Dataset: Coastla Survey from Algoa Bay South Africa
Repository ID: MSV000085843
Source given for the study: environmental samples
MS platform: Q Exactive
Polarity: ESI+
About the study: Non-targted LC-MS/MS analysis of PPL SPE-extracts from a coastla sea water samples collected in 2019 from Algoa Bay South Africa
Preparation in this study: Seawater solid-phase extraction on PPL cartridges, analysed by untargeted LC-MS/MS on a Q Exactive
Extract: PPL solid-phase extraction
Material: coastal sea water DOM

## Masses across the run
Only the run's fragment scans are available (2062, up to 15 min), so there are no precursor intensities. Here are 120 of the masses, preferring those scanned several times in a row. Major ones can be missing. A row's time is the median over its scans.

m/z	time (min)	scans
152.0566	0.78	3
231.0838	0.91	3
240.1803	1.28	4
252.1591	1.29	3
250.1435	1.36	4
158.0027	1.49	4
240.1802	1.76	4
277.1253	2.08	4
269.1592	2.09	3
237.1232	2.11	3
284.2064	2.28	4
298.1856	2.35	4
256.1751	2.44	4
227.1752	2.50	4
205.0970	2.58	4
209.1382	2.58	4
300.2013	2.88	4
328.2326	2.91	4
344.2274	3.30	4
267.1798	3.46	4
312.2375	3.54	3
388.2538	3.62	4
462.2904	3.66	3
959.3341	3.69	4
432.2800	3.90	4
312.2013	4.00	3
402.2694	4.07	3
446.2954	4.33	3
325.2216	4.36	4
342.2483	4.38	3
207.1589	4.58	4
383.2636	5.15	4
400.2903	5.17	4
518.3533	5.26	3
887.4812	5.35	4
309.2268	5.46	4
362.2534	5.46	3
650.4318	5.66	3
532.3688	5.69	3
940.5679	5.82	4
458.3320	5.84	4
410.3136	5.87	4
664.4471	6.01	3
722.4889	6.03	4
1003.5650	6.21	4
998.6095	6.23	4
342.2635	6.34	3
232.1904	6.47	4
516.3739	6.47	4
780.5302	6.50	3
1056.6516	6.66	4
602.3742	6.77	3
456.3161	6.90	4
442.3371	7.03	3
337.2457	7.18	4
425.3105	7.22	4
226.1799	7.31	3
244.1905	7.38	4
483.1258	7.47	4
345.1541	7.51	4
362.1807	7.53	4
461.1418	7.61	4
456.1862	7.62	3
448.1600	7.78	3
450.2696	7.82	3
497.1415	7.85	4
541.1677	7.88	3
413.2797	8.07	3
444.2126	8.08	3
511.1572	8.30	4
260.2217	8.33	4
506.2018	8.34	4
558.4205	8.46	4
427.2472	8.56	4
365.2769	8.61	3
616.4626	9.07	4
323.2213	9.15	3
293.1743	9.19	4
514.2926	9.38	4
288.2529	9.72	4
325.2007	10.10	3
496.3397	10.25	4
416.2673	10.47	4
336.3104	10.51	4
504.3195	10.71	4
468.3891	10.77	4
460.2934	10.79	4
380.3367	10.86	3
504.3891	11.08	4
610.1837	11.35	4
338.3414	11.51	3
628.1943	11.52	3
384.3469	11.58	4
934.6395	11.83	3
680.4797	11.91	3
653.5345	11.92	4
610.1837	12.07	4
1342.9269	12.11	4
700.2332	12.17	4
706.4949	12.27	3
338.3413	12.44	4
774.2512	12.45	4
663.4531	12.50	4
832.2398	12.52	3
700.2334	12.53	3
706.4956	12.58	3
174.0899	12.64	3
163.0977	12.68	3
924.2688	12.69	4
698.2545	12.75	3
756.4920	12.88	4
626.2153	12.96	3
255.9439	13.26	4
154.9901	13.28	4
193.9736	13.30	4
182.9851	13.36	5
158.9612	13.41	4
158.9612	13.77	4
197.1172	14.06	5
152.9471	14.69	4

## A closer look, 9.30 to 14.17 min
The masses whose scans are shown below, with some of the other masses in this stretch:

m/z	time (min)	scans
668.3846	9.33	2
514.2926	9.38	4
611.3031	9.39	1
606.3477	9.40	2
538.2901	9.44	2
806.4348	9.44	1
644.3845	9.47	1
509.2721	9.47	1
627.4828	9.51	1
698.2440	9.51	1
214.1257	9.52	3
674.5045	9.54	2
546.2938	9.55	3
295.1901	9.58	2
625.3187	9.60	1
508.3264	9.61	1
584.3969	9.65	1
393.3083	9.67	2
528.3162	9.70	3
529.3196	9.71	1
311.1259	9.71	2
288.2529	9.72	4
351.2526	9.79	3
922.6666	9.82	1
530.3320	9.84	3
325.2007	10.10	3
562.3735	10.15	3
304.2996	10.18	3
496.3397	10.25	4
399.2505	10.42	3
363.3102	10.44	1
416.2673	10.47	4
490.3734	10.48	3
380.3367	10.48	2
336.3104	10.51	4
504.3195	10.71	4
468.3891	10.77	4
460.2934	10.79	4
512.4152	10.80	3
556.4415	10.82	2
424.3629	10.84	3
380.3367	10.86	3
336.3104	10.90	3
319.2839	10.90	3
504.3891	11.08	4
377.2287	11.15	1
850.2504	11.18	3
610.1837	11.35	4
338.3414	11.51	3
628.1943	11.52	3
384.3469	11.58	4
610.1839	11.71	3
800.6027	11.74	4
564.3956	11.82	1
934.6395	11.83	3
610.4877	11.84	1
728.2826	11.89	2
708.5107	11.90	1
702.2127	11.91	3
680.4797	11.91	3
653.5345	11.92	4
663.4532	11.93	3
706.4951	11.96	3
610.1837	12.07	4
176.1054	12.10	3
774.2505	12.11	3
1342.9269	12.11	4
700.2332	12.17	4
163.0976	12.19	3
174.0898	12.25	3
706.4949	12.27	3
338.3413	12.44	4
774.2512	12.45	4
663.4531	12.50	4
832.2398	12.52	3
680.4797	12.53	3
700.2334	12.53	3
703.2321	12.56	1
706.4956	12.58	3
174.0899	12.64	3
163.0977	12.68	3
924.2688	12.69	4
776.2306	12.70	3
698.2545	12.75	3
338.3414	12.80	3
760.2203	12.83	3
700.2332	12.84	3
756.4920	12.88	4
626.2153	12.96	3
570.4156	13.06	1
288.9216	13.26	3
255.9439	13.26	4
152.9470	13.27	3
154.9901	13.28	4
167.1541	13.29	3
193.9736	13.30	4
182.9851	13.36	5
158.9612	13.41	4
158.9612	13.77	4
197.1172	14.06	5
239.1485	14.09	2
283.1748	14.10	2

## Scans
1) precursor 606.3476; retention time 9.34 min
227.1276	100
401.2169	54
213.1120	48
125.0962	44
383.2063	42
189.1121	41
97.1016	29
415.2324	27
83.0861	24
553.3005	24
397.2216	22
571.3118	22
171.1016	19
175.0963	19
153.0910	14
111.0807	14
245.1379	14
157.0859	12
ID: Best ion formula, uncertain: C29H52NO12+.
Peak assignments:
  83.0861 = C6H11+
  97.1016 = C7H13+
  111.0807 = C7H11O+
  125.0962 = C8H13O+
  153.0910 = C9H13O2+
  157.0859 = C8H13O3+
  171.1016 = C9H15O3+
  175.0963 = C8H15O4+
  189.1121 = C9H17O4+
  213.1120 = C11H17O4+
  227.1276 = C12H19O4+
  383.2063 = C20H31O7+
  401.2169 = C20H33O8+
  415.2324 = C21H35O8+
  553.3005 = C29H45O10+ (loss of 2 H2O + NH3)
  571.3118 = C29H47O11+ (loss of H2O + NH3)

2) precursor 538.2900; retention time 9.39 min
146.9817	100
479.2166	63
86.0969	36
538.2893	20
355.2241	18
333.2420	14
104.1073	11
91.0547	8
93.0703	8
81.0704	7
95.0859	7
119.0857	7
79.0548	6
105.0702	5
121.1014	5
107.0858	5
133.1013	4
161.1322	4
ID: C26H46NNaO7P+; most likely C26H46NO7P as [M+Na]+. No structure assigned. Class: Glycerophospholipids.
Peak assignments:
  79.0548 = C6H7+
  81.0704 = C6H9+
  86.0969 = C5H12N+
  91.0547 = C7H7+
  93.0703 = C7H9+
  95.0859 = C7H11+
  104.1073 = C5H14NO+
  105.0702 = C8H9+
  107.0858 = C8H11+
  119.0857 = C9H11+
  121.1014 = C9H13+
  133.1013 = C10H13+
  146.9817 = C2H5NaO4P+
  161.1322 = C12H17+
  479.2166 = C23H37NaO7P+ (loss of C3H9N)
  538.2893 = C26H46NNaO7P+ precursor

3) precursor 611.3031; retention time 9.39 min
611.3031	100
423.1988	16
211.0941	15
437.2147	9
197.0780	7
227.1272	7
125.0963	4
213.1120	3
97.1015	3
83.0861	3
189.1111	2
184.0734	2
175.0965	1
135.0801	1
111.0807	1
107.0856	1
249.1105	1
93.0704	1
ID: Best ion formula, uncertain: C29H48NaO12+.
Peak assignments:
  83.0861 = C6H11+
  93.0704 = C7H9+
  97.1015 = C7H13+
  107.0856 = C8H11+
  111.0807 = C7H11O+
  125.0963 = C8H13O+
  135.0801 = C9H11O+
  175.0965 = C8H15O4+
  197.0780 = C8H14NaO4+
  211.0941 = C9H16NaO4+
  213.1120 = C11H17O4+
  249.1105 = C12H18NaO4+
  423.1988 = C20H32NaO8+
  437.2147 = C21H34NaO8+
  611.3031 = C29H48NaO12+ precursor

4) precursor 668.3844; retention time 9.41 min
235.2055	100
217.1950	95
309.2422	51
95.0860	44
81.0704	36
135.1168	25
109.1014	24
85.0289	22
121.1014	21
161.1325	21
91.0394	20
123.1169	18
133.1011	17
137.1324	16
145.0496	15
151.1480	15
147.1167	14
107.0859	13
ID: Best ion formula, uncertain: C31H58NO14+.
Peak assignments:
  81.0704 = C6H9+
  85.0289 = C4H5O2+
  91.0394 = C3H7O3+
  95.0860 = C7H11+
  107.0859 = C8H11+
  109.1014 = C8H13+
  121.1014 = C9H13+
  123.1169 = C9H15+
  133.1011 = C10H13+
  135.1168 = C10H15+
  137.1324 = C10H17+
  145.0496 = C6H9O4+
  147.1167 = C11H15+
  151.1480 = C11H19+
  161.1325 = C12H17+
  217.1950 = C16H25+
  235.2055 = C16H27O+
  309.2422 = C19H33O3+

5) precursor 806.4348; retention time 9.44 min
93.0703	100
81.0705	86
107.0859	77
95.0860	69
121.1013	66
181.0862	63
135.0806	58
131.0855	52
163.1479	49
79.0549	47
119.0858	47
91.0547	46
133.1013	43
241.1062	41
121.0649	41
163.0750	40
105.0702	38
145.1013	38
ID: By mass alone: 145.1013 C11H13+, 135.0806 C9H11O+, 133.1013 C10H13+, 131.0855 C10H11+, 121.1013 C9H13+, 121.0649 C8H9O+, 119.0858 C9H11+, 107.0859 C8H11+, 105.0702 C8H9+, 95.0860 C7H11+, 93.0703 C7H9+, 91.0547 C7H7+, 81.0705 C6H9+, 79.0549 C6H7+. Possible markers: 91.0547 (benzyl or tropylium). No formula scored well. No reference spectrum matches.

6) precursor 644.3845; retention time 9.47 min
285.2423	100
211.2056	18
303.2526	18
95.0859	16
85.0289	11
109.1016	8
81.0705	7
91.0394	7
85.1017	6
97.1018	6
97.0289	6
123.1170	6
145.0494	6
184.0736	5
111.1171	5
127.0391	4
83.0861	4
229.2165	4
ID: Best ion formula, uncertain: C29H58NO14+.
Peak assignments:
  81.0705 = C6H9+
  83.0861 = C6H11+
  85.0289 = C4H5O2+
  85.1017 = C6H13+
  91.0394 = C3H7O3+
  95.0859 = C7H11+
  97.0289 = C5H5O2+
  97.1018 = C7H13+
  109.1016 = C8H13+
  111.1171 = C8H15+
  123.1170 = C9H15+
  127.0391 = C6H7O3+
  145.0494 = C6H9O4+
  211.2056 = C14H27O+
  229.2165 = C14H29O2+
  285.2423 = C17H33O3+

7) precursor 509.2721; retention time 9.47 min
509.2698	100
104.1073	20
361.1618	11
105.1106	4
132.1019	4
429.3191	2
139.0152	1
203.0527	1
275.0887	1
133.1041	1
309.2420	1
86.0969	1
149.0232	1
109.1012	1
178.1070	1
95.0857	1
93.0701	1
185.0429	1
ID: By mass alone: 132.1019 C6H14NO2+, 104.1073 C5H14NO+. Possible markers: 104.1073 (choline). No formula scored well. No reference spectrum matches.

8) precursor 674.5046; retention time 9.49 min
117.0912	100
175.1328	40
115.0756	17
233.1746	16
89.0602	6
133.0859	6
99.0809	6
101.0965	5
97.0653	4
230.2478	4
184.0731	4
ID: [M+NH4]+ of C33H68O12, probably PPG (11), CC(O)COC(C)COC(C)COC(C)COC(C)COC(C)COC(C)COC(C)COC(C)COC(C)COC(C)CO. Class: Organooxygen compounds.
Candidates for C33H68O12 [M+NH4]+, with the chance of each:
  PPG (11), CC(O)COC(C)COC(C)COC(C)COC(C)COC(C)COC(C)COC(C)COC(C)COC(C)COC(C)CO: 71%
  other: 29%
Peak assignments:
  89.0602 = C4H9O2+
  97.0653 = C6H9O+
  99.0809 = C6H11O+
  101.0965 = C6H13O+
  115.0756 = C6H11O2+
  117.0912 = C6H13O2+
  133.0859 = C6H13O3+
  175.1328 = C9H19O3+
  233.1746 = C12H25O4+

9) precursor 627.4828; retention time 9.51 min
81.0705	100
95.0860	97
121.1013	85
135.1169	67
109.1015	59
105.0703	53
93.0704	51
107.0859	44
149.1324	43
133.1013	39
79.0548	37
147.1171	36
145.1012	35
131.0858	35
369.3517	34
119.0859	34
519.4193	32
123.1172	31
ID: Formula candidates: C36H67O8+ 0.82. If right, neutral C36H66O8, [M+H]+. Under C36H67O8+: fragment formulas: 149.1324 C11H17+, 147.1171 C11H15+, 145.1012 C11H13+, 135.1169 C10H15+, 133.1013 C10H13+, 131.0858 C10H11+, 123.1172 C9H15+, 121.1013 C9H13+, 119.0859 C9H11+, 109.1015 C8H13+, 107.0859 C8H11+, 105.0703 C8H9+, 95.0860 C7H11+, 93.0704 C7H9+, 81.0705 C6H9+, 79.0548 C6H7+. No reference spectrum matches.

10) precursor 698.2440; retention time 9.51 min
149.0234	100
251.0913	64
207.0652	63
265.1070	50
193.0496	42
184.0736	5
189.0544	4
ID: Formula candidates: C35H40NO14+ 0.59. Under C35H40NO14+: assigned ions: 265.1070 C14H17O5+, 251.0913 C13H15O5+, 207.0652 C11H11O4+, 193.0496 C10H9O4+, 189.0544 C11H9O3+, 149.0234 C8H5O3+. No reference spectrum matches.

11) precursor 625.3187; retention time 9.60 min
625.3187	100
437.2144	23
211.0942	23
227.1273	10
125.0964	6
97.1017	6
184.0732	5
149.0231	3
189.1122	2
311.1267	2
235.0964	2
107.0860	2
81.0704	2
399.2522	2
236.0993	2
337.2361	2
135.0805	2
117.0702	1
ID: Best ion formula, uncertain: C30H50NaO12+.
Peak assignments:
  81.0704 = C6H9+
  97.1017 = C7H13+
  107.0860 = C8H11+
  117.0702 = C9H9+
  125.0964 = C8H13O+
  135.0805 = C9H11O+
  149.0231 = C8H5O3+
  189.1122 = C9H17O4+
  211.0942 = C9H16NaO4+
  235.0964 = C13H15O4+
  337.2361 = C18H34NaO4+
  399.2522 = C23H36NaO4+
  437.2144 = C21H34NaO8+
  625.3187 = C30H50NaO12+ precursor

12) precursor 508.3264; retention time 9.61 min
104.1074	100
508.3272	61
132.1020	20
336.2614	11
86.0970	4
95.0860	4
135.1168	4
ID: Tentatively CCC=CCC=CCC=CCC=CCC=CCC(=O)OCC(O)COC(OCC[N+](C)(C)C)C(=O)[O-] or a related isomer (C28H45NO7, [M+H]+).
Peak assignments:
  86.0970 = C5H12N+
  95.0860 = C7H11+
  104.1074 = C5H14NO+
  132.1020 = C6H14NO2+
  508.3272 = C28H46NO7+ precursor

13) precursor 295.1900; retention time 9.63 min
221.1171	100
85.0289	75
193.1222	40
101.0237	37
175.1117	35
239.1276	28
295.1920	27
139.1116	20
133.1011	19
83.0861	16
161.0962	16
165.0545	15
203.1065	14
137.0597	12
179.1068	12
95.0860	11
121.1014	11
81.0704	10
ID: C17H27O4+; most likely C17H26O4 as [M+H]+. No structure assigned.
Peak assignments:
  81.0704 = C6H9+
  83.0861 = C6H11+
  85.0289 = C4H5O2+
  95.0860 = C7H11+
  101.0237 = C4H5O3+
  121.1014 = C9H13+
  133.1011 = C10H13+
  137.0597 = C8H9O2+
  139.1116 = C9H15O+
  161.0962 = C11H13O+
  165.0545 = C9H9O3+
  175.1117 = C12H15O+
  179.1068 = C11H15O2+
  193.1222 = C12H17O2+
  221.1171 = C13H17O3+ (loss of C4H10O)
  239.1276 = C13H19O4+ (loss of C4H8)
  295.1920 = C17H27O4+ precursor

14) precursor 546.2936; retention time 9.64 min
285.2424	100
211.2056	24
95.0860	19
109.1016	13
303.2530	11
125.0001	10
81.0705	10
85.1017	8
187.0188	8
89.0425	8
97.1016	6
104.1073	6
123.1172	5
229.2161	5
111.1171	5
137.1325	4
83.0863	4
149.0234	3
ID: Tentatively the lipid SQMG 14:0 (C23H44O11S, [M+NH4]+).
Peak assignments:
  81.0705 = C6H9+
  85.1017 = C6H13+
  89.0425 = C4H9S+
  95.0860 = C7H11+
  97.1016 = C7H13+
  109.1016 = C8H13+
  111.1171 = C8H15+
  123.1172 = C9H15+
  137.1325 = C10H17+
  211.2056 = C14H27O+
  229.2161 = C14H29O2+
  285.2424 = C17H33O3+
  303.2530 = C17H35O4+

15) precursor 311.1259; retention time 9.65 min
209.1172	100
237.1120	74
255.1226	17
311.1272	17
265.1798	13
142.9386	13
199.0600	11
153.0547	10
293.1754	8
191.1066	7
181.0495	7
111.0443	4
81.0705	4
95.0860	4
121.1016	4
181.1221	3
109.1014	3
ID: Best ion formula, uncertain: C19H19O4+.

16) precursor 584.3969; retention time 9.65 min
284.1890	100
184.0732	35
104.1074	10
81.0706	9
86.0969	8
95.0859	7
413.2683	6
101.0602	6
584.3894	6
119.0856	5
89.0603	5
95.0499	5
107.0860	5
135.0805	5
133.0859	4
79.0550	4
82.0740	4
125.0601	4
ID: By mass alone: 119.0856 C9H11+, 104.1074 C5H14NO+, 101.0602 C5H9O2+, 95.0859 C7H11+, 89.0603 C4H9O2+, 86.0969 C5H12N+. No formula scored well. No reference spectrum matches.

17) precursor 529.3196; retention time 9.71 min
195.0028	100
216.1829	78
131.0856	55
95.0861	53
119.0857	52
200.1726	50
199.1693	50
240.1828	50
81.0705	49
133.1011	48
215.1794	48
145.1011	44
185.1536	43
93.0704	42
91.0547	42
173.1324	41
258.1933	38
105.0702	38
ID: By mass alone: 173.1324 C13H17+, 145.1011 C11H13+, 133.1011 C10H13+, 131.0856 C10H11+, 119.0857 C9H11+, 105.0702 C8H9+, 95.0861 C7H11+, 93.0704 C7H9+, 91.0547 C7H7+, 81.0705 C6H9+. Possible markers: 91.0547 (benzyl or tropylium). No formula scored well. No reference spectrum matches.

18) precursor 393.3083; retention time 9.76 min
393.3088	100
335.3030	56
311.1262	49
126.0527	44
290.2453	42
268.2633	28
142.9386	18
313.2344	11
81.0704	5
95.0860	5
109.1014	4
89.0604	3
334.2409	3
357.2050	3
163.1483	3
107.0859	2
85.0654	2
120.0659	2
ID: Tentatively Myristamidopropyl betaine, CCCCCCCCCCCCCC(=O)NCCC[N+](C)(C)CC(=O)[O-] or a related isomer (C21H42N2O3, [M+Na]+). Class: Carboxylic acids and derivatives.
Peak assignments:
  81.0704 = C6H9+
  95.0860 = C7H11+
  107.0859 = C8H11+
  109.1014 = C8H13+
  126.0527 = C4H9NNaO2+
  163.1483 = C12H19+
  268.2633 = C17H34NO+
  290.2453 = C17H33NNaO+
  335.3030 = C19H40N2NaO+ (loss of C2H2O2)
  393.3088 = C21H42N2NaO3+ precursor

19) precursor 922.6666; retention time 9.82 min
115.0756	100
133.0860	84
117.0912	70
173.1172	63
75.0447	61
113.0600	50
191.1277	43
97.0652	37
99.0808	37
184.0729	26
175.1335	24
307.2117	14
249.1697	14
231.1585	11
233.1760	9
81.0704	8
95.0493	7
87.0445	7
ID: Best ion formula, uncertain: C45H96NO17+.
Peak assignments:
  75.0447 = C3H7O2+
  81.0704 = C6H9+
  87.0445 = C4H7O2+
  95.0493 = C6H7O+
  97.0652 = C6H9O+
  99.0808 = C6H11O+
  113.0600 = C6H9O2+
  115.0756 = C6H11O2+
  117.0912 = C6H13O2+
  133.0860 = C6H13O3+
  173.1172 = C9H17O3+
  175.1335 = C9H19O3+
  191.1277 = C9H19O4+
  233.1760 = C12H25O4+
  249.1697 = C12H25O5+
  307.2117 = C15H31O6+

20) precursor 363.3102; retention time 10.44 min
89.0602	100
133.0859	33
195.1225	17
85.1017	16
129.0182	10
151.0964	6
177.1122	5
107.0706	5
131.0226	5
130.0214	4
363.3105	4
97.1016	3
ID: Tentatively 3,6,9,12-Tetraoxatetracosan-1-ol, CCCCCCCCCCCCOCCOCCOCCOCCO or a related isomer (C20H42O5, [M+H]+). Class: Organooxygen compounds.
Candidates for C20H42O5 [M+H]+, with the chance of each:
  3,6,9,12-Tetraoxatetracosan-1-ol, CCCCCCCCCCCCOCCOCCOCCOCCO: 30%
  2-[2-[2-[2-(3-methylundecoxy)ethoxy]ethoxy]ethoxy]ethanol, CCCCCCCCC(C)CCOCCOCCOCCOCCO: 3%
  other: 67%
Peak assignments:
  85.1017 = C6H13+
  107.0706 = C4H11O3+
  151.0964 = C6H15O4+
  195.1225 = C8H19O5+
  363.3105 = C20H43O5+ precursor

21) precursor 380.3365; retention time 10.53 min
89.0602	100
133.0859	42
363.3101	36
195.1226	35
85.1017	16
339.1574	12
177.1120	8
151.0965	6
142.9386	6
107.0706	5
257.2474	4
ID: Comes out with scan 20, and together they fit one molecule, C20H42O5, as [M+H]+ there and [M+NH4]+ here. Likely 3,6,9,12-Tetraoxatetracosan-1-ol, CCCCCCCCCCCCOCCOCCOCCOCCO or a close isomer (C20H42O5, [M+NH4]+). Class: Organooxygen compounds.
Peak assignments:
  85.1017 = C6H13+
  107.0706 = C4H11O3+
  151.0965 = C6H15O4+
  195.1226 = C8H19O5+

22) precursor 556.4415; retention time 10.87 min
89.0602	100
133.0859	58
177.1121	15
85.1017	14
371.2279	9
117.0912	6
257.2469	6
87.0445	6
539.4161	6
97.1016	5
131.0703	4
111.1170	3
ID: Composition C28H62NO9+; not identified further. Class: Organooxygen compounds.
Peak assignments:
  85.1017 = C6H13+
  87.0445 = C4H7O2+
  89.0602 = C4H9O2+
  97.1016 = C7H13+
  117.0912 = C6H13O2+
  133.0859 = C6H13O3+
  177.1121 = C8H17O4+
  371.2279 = C16H35O9+
  539.4161 = C28H59O9+ (loss of NH3)

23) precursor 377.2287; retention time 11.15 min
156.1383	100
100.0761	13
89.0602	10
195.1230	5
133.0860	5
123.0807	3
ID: By mass alone: 156.1383 C9H18NO+, 100.0761 C5H10NO+, 89.0602 C4H9O2+. Formula candidates: C17H33N2O7+ 0.28. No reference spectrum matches.

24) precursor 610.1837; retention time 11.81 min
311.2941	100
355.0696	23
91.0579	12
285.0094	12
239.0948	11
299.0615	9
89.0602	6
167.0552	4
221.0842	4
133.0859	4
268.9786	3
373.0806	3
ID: Likely siloxane background ion. A better scan would help confirm this.

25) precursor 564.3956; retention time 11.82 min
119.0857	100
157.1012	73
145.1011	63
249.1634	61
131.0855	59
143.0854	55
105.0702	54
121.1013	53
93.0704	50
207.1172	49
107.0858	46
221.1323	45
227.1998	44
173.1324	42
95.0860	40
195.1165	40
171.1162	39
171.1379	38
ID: By mass alone: 173.1324 C13H17+, 171.1379 C10H19O2+, 157.1012 C12H13+, 145.1011 C11H13+, 143.0854 C11H11+, 131.0855 C10H11+, 121.1013 C9H13+, 119.0857 C9H11+, 107.0858 C8H11+, 105.0702 C8H9+, 95.0860 C7H11+, 93.0704 C7H9+. No formula scored well. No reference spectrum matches.

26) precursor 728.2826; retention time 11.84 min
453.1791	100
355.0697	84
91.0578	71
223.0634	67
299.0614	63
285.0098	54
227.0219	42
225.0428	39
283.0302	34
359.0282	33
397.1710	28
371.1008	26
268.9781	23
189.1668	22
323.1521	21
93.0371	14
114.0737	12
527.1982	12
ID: Likely siloxane background ion.

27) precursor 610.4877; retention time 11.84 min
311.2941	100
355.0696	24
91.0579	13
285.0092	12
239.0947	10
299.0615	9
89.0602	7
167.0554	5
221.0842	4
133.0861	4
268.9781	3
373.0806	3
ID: Composition C32H68NO9+; not identified further.

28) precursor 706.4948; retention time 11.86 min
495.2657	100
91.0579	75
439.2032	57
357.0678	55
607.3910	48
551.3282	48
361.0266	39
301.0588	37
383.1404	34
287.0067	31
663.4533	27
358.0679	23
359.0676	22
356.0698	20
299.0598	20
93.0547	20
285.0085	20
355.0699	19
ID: By mass alone: 93.0547 C3H9O3+. No formula scored well. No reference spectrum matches.

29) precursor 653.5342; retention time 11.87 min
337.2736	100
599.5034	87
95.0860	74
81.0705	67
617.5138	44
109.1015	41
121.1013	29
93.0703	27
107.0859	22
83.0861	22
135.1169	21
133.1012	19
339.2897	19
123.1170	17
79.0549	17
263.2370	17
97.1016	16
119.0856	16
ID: Best ion formula, uncertain: C39H73O7+.
Peak assignments:
  79.0549 = C6H7+
  81.0705 = C6H9+
  83.0861 = C6H11+
  93.0703 = C7H9+
  95.0860 = C7H11+
  97.1016 = C7H13+
  107.0859 = C8H11+
  109.1015 = C8H13+
  119.0856 = C9H11+
  121.1013 = C9H13+
  123.1170 = C9H15+
  133.1012 = C10H13+
  135.1169 = C10H15+
  263.2370 = C18H31O+
  337.2736 = C21H37O3+
  339.2897 = C21H39O3+
  599.5034 = C39H67O4+ (loss of 3 H2O)
  617.5138 = C39H69O5+ (loss of 2 H2O)

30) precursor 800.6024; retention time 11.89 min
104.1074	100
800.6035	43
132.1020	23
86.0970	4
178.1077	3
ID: Best ion formula, uncertain: C48H82NO8+.
Peak assignments:
  86.0970 = C5H12N+
  104.1074 = C5H14NO+
  132.1020 = C6H14NO2+
  800.6035 = C48H82NO8+ precursor

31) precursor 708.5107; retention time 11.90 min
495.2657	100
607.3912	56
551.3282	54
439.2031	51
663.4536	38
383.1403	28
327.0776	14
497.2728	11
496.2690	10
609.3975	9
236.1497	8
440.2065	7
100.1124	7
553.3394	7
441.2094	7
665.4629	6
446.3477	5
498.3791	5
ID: Precursor loses C2H7N to 663.4536. By mass alone: 100.1124 C6H14N+. No formula scored well. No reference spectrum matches.

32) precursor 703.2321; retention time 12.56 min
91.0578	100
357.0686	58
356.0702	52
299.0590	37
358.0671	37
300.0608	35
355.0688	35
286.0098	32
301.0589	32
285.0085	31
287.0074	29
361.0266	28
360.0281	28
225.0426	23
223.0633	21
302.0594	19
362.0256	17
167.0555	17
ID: No formula scored well. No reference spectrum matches.

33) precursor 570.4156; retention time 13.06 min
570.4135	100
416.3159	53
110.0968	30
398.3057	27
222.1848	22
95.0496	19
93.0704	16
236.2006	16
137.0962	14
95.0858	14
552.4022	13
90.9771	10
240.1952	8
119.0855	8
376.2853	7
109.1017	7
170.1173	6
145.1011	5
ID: By mass alone: 145.1011 C11H13+, 137.0962 C9H13O+, 119.0855 C9H11+, 110.0968 C7H12N+, 109.1017 C8H13+, 95.0858 C7H11+, 95.0496 C6H7O+, 93.0704 C7H9+. No formula scored well. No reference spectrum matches.

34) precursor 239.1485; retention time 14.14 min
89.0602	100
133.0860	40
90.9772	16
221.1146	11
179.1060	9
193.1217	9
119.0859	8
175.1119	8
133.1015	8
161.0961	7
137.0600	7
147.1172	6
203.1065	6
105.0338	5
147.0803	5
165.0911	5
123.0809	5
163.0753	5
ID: Tentatively pentaethylene glycol, OCCOCCOCCOCCOCCO or a related isomer (C10H22O6, [M+H]+).
Candidates for C10H22O6 [M+H]+, with the chance of each:
  pentaethylene glycol, OCCOCCOCCOCCOCCO: 43%
  other: 57%
Peak assignments:
  89.0602 = C4H9O2+
  105.0338 = C7H5O+
  119.0859 = C9H11+
  123.0809 = C8H11O+
  133.0860 = C6H13O3+
  137.0600 = C8H9O2+

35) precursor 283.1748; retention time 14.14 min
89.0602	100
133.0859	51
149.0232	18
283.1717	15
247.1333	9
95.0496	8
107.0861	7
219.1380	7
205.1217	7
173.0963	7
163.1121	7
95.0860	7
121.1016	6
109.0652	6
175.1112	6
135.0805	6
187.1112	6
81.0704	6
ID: [M+H]+ of C12H26O7, probably Hexaethylene glycol, OCCOCCOCCOCCOCCOCCO. Class: Organooxygen compounds.
Candidates for C12H26O7 [M+H]+, with the chance of each:
  Hexaethylene glycol, OCCOCCOCCOCCOCCOCCO: 79%
  other: 21%
Peak assignments:
  81.0704 = C6H9+
  89.0602 = C4H9O2+
  95.0496 = C6H7O+
  95.0860 = C7H11+
  107.0861 = C8H11+
  109.0652 = C7H9O+
  121.1016 = C9H13+
  133.0859 = C6H13O3+
  135.0805 = C9H11O+
  163.1121 = C11H15O+

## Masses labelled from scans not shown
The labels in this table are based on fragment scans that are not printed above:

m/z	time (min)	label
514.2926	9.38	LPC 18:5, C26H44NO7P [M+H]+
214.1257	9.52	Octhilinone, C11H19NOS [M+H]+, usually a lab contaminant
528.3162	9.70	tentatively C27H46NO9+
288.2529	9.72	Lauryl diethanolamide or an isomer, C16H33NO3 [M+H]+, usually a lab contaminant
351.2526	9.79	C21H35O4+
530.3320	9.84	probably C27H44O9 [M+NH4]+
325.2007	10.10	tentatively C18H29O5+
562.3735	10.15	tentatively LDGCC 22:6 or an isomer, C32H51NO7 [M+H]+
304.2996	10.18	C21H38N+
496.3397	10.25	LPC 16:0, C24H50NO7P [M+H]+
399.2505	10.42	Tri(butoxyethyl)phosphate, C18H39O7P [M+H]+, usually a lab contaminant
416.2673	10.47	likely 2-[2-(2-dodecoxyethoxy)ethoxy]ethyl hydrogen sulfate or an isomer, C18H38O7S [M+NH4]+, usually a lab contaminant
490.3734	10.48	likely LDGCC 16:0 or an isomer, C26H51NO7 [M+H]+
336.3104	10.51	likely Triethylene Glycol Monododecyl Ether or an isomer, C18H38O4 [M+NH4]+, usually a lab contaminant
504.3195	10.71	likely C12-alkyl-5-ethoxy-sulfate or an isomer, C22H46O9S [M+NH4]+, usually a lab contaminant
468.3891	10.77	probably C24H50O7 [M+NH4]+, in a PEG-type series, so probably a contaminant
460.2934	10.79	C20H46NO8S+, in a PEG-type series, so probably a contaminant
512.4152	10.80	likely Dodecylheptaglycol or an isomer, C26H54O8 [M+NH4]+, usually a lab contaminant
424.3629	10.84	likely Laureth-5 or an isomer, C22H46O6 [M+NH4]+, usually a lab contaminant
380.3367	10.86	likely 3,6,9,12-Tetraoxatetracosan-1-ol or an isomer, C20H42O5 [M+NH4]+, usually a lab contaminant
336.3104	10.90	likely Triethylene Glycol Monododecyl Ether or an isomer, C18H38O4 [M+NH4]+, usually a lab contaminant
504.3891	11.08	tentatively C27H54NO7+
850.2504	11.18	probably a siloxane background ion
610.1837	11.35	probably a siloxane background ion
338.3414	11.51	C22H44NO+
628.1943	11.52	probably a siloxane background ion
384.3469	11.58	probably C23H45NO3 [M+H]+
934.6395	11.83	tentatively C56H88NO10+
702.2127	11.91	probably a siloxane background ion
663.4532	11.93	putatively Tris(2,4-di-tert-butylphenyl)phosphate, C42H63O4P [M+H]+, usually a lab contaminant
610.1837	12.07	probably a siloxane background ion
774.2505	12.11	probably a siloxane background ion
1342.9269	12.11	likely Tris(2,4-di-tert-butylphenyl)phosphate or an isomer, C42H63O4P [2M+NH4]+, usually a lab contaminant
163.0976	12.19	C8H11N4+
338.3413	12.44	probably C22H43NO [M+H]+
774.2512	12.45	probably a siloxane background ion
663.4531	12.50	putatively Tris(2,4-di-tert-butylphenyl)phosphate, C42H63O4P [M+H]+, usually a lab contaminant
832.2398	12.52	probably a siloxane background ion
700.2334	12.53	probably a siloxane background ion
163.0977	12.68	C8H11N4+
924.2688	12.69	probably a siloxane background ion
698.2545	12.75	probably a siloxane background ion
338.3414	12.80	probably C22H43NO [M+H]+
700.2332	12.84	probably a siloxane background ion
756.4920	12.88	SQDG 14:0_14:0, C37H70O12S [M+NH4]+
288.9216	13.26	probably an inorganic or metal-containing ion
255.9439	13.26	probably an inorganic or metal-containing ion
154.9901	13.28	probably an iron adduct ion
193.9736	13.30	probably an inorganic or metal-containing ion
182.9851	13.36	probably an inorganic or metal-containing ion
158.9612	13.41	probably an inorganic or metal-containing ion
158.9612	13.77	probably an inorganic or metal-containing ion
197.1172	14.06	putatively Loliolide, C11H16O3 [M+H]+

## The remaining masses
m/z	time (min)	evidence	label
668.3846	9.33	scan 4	tentatively C31H58NO14+
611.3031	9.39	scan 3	tentatively C29H48NaO12+
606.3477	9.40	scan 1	tentatively C29H52NO12+
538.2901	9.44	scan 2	probably C26H46NO7P [M+Na]+
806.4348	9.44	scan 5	not assigned
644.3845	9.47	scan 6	tentatively C29H58NO14+
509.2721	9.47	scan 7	not assigned
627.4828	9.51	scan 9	not assigned
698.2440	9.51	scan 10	not assigned
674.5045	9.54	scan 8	likely PPG (11), C33H68O12 [M+NH4]+, usually a lab contaminant
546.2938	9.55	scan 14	tentatively SQMG 14:0, C23H44O11S [M+NH4]+
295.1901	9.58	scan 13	probably C17H26O4 [M+H]+
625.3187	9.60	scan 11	tentatively C30H50NaO12+
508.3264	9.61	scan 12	tentatively CCC=CCC=CCC=CCC=CCC=CCC(=O)OCC(O)COC(OCC[N+](C)(C)C)C(=O)[O-] or an isomer, C28H45NO7 [M+H]+
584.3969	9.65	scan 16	not assigned
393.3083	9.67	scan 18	tentatively Myristamidopropyl betaine or an isomer, C21H42N2O3 [M+Na]+, usually a lab contaminant
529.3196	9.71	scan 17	not assigned
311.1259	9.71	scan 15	tentatively C19H19O4+
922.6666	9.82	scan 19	tentatively C45H96NO17+
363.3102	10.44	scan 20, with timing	probably [M+H]+ of the molecule that gives 380.3367 (likely 3,6,9,12-Tetraoxatetracosan-1-ol or an isomer), usually a lab contaminant
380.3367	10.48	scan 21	likely 3,6,9,12-Tetraoxatetracosan-1-ol or an isomer, C20H42O5 [M+NH4]+, usually a lab contaminant
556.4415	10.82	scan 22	C28H62NO9+, in a PEG-type series, so probably a contaminant
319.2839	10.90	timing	probably [M+H]+ of the molecule that gives 336.3104 (likely Triethylene Glycol Monododecyl Ether or an isomer), usually a lab contaminant
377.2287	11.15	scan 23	not assigned
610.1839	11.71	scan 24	probably a siloxane background ion
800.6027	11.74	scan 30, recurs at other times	tentatively C48H82NO8+ (perhaps background, or a peak's tail)
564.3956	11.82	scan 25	not assigned
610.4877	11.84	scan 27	probably C32H68NO9+
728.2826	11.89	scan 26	probably a siloxane background ion
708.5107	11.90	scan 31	not assigned
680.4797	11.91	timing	probably [M+NH4]+ of the molecule that gives 663.4532 (putatively Tris(2,4-di-tert-butylphenyl)phosphate), usually a lab contaminant
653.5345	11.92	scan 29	tentatively C39H73O7+
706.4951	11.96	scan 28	not assigned
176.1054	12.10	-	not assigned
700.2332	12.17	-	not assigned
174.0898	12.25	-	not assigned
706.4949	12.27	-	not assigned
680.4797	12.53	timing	probably [M+NH4]+ of the molecule that gives 663.4531 (putatively Tris(2,4-di-tert-butylphenyl)phosphate), usually a lab contaminant
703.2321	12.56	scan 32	not assigned
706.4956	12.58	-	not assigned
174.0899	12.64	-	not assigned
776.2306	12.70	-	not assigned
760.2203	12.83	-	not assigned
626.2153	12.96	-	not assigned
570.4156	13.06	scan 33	not assigned
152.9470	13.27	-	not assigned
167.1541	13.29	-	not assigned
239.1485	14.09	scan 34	tentatively pentaethylene glycol or an isomer, C10H22O6 [M+H]+, usually a lab contaminant
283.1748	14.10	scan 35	likely Hexaethylene glycol, C12H26O7 [M+H]+, usually a lab contaminant

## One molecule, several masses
- At 10.48 min, 2 masses probably come from one molecule, likely 3,6,9,12-Tetraoxatetracosan-1-ol or an isomer (C20H42O5), usually a lab contaminant: 380.3367 [M+NH4]+ and 363.3102 [M+H]+.
- At 10.90 min, 2 masses probably come from one molecule, likely Triethylene Glycol Monododecyl Ether or an isomer (C18H38O4), usually a lab contaminant: 336.3104 [M+NH4]+ and 319.2839 [M+H]+.
- At 11.93 min, 2 masses probably come from one molecule, putatively Tris(2,4-di-tert-butylphenyl)phosphate (C42H63O4P), usually a lab contaminant: 663.4532 [M+H]+ and 680.4797 [M+NH4]+.
- At 12.50 min, 2 masses probably come from one molecule, putatively Tris(2,4-di-tert-butylphenyl)phosphate (C42H63O4P), usually a lab contaminant: 663.4531 [M+H]+ and 680.4797 [M+NH4]+.